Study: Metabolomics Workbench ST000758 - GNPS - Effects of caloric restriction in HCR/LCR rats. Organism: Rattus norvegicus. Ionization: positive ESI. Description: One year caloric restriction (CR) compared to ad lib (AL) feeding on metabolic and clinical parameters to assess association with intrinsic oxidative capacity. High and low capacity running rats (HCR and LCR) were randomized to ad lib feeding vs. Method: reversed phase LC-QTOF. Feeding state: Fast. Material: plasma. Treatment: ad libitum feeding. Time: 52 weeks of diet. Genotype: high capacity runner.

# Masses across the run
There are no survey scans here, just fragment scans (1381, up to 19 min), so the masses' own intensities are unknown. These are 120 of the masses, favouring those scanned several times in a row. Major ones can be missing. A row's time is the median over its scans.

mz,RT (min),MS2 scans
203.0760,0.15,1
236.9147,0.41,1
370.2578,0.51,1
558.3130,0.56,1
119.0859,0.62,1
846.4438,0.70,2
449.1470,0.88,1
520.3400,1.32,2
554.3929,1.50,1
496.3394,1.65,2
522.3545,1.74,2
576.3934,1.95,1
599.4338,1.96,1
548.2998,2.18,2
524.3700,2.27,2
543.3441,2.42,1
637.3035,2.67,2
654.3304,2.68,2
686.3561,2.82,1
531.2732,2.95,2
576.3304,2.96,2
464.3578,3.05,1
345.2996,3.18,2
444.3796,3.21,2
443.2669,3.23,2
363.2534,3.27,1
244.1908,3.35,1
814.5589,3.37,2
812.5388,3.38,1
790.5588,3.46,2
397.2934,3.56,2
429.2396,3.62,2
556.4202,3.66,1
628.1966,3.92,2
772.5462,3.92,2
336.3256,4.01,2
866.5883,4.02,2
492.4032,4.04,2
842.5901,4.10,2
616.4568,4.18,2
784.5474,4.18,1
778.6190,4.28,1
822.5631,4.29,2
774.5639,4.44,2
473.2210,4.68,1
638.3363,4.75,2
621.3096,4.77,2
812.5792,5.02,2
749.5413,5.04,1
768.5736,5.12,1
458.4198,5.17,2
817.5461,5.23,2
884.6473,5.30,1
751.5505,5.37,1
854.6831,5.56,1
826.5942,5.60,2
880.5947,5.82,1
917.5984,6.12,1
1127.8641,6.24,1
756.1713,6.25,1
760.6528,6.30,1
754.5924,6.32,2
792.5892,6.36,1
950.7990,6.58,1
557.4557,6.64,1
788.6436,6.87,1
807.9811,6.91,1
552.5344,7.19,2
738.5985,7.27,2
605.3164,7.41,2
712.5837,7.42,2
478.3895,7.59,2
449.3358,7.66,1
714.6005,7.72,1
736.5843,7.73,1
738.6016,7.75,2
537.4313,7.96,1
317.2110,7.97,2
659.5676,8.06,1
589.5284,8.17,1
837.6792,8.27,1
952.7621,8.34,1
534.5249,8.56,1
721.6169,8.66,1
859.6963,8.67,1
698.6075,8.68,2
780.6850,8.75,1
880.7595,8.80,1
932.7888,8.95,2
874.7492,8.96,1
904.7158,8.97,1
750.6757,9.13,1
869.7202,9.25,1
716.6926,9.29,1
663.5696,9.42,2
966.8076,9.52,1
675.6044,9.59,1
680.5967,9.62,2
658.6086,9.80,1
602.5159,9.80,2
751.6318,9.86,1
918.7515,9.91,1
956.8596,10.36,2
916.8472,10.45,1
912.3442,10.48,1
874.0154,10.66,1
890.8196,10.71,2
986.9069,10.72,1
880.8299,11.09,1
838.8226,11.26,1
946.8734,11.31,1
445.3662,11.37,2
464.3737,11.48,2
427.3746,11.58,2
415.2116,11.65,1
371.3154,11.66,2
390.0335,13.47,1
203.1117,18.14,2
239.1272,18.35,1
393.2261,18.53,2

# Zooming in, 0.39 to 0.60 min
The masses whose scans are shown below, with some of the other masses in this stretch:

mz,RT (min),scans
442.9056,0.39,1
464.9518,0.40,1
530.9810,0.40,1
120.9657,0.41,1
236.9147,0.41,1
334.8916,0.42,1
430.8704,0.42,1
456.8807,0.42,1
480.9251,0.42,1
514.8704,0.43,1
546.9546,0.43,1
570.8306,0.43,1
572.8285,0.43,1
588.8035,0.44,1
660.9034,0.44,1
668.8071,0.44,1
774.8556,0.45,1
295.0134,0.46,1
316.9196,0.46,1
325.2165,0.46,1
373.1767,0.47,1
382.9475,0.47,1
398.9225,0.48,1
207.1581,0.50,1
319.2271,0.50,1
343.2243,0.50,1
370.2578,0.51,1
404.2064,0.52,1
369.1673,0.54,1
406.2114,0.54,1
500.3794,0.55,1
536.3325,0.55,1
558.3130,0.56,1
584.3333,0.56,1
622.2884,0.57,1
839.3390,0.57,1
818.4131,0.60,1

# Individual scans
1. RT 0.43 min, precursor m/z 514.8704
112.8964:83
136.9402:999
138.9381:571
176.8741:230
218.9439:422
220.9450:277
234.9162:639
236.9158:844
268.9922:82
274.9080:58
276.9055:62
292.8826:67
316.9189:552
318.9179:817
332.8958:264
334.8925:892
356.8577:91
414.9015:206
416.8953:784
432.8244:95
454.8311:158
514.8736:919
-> Likely inorganic or metal-containing ion. (p = 0.80)

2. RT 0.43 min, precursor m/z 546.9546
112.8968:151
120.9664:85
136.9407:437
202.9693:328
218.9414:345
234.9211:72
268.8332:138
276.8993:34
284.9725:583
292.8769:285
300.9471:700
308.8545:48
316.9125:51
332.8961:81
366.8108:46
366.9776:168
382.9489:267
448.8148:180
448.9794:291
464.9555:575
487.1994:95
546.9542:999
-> Likely inorganic or metal-containing ion. (p = 0.80)

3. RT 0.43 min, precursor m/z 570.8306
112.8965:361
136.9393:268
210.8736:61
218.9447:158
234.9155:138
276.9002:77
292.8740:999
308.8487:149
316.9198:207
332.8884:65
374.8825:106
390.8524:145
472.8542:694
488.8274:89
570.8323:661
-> Likely inorganic or metal-containing ion. (p = 0.80)

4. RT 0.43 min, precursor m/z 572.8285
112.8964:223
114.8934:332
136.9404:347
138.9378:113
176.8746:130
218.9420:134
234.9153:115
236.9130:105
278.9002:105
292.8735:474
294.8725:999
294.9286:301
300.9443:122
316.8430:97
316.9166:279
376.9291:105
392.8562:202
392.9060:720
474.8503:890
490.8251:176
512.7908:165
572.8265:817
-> Likely inorganic or metal-containing ion. (p = 0.80)

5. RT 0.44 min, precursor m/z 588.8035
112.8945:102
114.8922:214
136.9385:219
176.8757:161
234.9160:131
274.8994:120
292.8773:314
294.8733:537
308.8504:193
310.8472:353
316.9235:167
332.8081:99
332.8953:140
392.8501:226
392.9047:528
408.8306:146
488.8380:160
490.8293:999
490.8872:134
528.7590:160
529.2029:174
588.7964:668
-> Likely inorganic or metal-containing ion. (p = 0.80)

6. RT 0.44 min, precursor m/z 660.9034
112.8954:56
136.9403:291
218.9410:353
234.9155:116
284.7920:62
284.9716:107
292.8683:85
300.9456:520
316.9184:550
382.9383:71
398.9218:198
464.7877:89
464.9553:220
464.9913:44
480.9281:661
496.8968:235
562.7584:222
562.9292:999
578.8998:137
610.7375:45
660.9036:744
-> Likely inorganic or metal-containing ion. (p = 0.80)

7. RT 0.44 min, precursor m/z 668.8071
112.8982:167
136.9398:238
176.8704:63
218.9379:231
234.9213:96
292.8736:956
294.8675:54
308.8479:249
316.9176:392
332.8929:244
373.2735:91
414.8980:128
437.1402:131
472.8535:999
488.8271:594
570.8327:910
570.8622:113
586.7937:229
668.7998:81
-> Likely inorganic or metal-containing ion. (p = 0.80)

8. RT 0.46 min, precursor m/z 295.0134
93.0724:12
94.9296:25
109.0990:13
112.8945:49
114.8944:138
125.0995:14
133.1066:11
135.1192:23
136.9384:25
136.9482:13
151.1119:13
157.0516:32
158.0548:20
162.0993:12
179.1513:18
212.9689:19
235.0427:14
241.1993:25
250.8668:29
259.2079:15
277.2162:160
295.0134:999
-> Likely inorganic or metal-containing ion. A better scan would help confirm this. (p = 0.78)

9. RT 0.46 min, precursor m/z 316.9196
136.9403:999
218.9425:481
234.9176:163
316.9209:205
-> Reads as salt cluster ion (C4H9O8PNaK2+). (p = 0.97)

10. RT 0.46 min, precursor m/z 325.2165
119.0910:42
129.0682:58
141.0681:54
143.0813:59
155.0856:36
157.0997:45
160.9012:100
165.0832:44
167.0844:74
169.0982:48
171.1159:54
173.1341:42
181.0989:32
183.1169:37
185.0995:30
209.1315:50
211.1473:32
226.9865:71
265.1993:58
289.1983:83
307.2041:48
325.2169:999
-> Composition C22H29O2+; not identified further.

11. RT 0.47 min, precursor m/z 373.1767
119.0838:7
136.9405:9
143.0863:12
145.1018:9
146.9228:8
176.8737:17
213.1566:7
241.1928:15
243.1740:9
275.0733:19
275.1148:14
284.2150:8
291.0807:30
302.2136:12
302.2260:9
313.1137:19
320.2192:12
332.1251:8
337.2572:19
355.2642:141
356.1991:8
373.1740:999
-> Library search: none. No confident formula. Low-mass fragments fit 145.1018 C11H13+, 143.0863 C11H11+.

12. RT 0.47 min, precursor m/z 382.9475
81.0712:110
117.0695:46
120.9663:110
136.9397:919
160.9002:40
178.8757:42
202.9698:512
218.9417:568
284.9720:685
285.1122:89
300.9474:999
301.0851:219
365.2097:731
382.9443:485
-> Likely inorganic or metal-containing ion. (p = 0.80)

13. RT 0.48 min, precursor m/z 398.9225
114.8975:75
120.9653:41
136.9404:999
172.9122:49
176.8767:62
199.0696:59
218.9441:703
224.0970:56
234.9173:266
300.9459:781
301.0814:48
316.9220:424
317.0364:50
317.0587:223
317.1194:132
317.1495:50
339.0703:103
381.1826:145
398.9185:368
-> Likely inorganic or metal-containing ion. (p = 0.80)

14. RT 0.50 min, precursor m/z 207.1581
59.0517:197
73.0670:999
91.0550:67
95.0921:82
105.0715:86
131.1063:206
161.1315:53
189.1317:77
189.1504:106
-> Composition C10H23O4+; not identified further. A better scan would help confirm this. Some main peaks are unassigned, so the spectrum may be mixed.

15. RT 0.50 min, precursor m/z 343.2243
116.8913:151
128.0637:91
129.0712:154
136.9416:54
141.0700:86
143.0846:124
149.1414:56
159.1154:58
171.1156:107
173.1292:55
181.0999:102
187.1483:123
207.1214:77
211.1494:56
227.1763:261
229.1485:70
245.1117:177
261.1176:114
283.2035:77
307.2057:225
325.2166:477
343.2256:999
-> Tentative composition C20H32NaO3+.

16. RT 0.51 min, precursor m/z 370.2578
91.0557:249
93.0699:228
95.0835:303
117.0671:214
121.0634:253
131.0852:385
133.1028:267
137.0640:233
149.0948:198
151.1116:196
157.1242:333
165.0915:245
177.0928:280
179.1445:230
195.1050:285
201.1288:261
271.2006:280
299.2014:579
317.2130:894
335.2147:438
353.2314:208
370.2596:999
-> Composition C20H36NO5+; not identified further. A better scan would help confirm this.

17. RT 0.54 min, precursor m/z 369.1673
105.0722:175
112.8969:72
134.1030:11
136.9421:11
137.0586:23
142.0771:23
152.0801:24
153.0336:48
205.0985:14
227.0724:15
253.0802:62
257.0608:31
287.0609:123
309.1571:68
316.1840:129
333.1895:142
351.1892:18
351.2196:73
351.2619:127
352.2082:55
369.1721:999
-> Tentative composition C22H25O5+. A better scan would help confirm this.

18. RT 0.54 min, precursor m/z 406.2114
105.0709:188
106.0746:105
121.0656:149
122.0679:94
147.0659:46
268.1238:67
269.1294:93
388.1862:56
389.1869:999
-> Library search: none. No confident formula. Mass differences fit NH3 to 389.1869. Low-mass fragments fit 121.0656 C8H9O+, 105.0709 C8H9+.

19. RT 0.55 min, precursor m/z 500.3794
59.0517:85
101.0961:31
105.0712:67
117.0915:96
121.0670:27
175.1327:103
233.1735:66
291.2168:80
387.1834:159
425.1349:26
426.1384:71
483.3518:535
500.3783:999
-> Tentatively PPG (8), CC(O)COC(C)COC(C)COC(C)COC(C)COC(C)COC(C)COC(C)CO or a related isomer (C24H50O9, [M+NH4]+). A better scan would help confirm this. (p = 0.62).
Fragment ions:
- 101.0961 = C6H13O+
- 117.0915 = C6H13O2+
- 175.1327 = C9H19O3+
- 483.3518 = C24H51O9+ (loss of NH3)
- 500.3783 = C24H54NO9+ precursor
Ranked candidates for C24H50O9 [M+NH4]+:
- 0.16 PPG (8), CC(O)COC(C)COC(C)COC(C)COC(C)COC(C)COC(C)COC(C)CO
- 0.06 CC(O)COC(C)COC(C)COC(C)COCC(C)OCC(C)OCC(C)OCC(C)O
- 0.05 OCCCOCCCOCCCOCCCOCCCOCCCOCCCOCCCO
- 0.73 other

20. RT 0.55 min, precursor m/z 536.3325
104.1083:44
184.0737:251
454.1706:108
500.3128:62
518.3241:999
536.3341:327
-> Tentatively the lipid LPC 18:2;O (C26H50NO8P, [M+H]+). (p = 0.62).
Fragment ions:
- 104.1083 = C5H14NO+
- 184.0737 = C5H15NO4P+
- 500.3128 = C26H47NO6P+ (loss of 2 H2O)
- 518.3241 = C26H49NO7P+ (loss of H2O)
- 536.3341 = C26H51NO8P+ precursor

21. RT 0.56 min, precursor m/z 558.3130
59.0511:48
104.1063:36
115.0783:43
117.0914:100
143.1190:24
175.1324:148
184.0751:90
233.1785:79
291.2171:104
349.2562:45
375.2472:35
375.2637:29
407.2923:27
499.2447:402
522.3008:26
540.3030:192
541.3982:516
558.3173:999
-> Comes out with scan 20, and together they fit one molecule, C26H50NO8P, as [M+H]+ there and [M+Na]+ here. The ion is then C26H50NNaO8P+.

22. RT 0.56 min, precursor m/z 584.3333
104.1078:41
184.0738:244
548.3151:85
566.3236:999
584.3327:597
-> Tentatively the lipid LPC 22:6;O (C30H50NO8P, [M+H]+). (p = 0.80).
Fragment ions:
- 104.1078 = C5H14NO+
- 184.0738 = C5H15NO4P+
- 548.3151 = C30H47NO6P+ (loss of 2 H2O)
- 566.3236 = C30H49NO7P+ (loss of H2O)
- 584.3327 = C30H51NO8P+ precursor

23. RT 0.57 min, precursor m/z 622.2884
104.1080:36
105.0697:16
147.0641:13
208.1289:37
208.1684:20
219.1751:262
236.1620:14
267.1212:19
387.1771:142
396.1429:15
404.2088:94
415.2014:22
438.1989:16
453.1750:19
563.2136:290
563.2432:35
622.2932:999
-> Appears at about the same time as scan 22, and the two masses fit one molecule, C30H50NO8P, as [M+H]+ there and [M+K]+ here. That would make the ion C30H50KNO8P+.

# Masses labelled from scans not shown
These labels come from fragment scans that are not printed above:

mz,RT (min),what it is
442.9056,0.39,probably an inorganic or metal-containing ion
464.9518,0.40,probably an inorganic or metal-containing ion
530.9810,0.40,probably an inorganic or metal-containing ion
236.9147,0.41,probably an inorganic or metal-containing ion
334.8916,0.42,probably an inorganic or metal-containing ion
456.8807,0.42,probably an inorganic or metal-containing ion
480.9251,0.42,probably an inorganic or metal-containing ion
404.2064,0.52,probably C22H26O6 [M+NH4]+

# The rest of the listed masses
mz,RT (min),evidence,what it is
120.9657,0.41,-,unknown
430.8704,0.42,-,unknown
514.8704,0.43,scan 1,probably an inorganic or metal-containing ion
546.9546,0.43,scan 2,probably an inorganic or metal-containing ion
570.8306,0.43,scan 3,probably an inorganic or metal-containing ion
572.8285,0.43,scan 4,probably an inorganic or metal-containing ion
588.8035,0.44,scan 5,probably an inorganic or metal-containing ion
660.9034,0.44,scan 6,probably an inorganic or metal-containing ion
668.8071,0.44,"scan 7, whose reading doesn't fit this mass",unknown
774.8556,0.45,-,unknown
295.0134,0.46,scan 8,probably an inorganic or metal-containing ion
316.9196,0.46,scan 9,probably a salt cluster ion
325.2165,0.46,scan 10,probably C22H29O2+
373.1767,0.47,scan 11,unknown
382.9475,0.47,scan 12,probably an inorganic or metal-containing ion
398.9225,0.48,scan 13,probably an inorganic or metal-containing ion
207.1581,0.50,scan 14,probably C10H23O4+ (the spectrum may be mixed)
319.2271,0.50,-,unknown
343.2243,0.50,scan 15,tentatively C20H32NaO3+
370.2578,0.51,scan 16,probably C20H36NO5+
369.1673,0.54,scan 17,tentatively C22H25O5+
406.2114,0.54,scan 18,unknown
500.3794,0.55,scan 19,"tentatively PPG (8) or an isomer, C24H50O9 [M+NH4]+, usually a lab contaminant"
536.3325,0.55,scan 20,"tentatively LPC 18:2;O, C26H50NO8P [M+H]+"
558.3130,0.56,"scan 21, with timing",probably [M+Na]+ of the molecule that gives 536.3325 (tentatively LPC 18:2;O)
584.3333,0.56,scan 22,"tentatively LPC 22:6;O, C30H50NO8P [M+H]+"
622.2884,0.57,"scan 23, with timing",probably [M+K]+ of the molecule that gives 584.3333 (tentatively LPC 22:6;O)
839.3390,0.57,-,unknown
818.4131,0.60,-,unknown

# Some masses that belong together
- At 0.55 min, 2 masses probably come from one molecule, tentatively LPC 18:2;O (C26H50NO8P): 536.3325 [M+H]+ and 558.3130 [M+Na]+.
- At 0.56 min, 2 masses probably come from one molecule, tentatively LPC 22:6;O (C30H50NO8P): 584.3333 [M+H]+ and 622.2884 [M+K]+.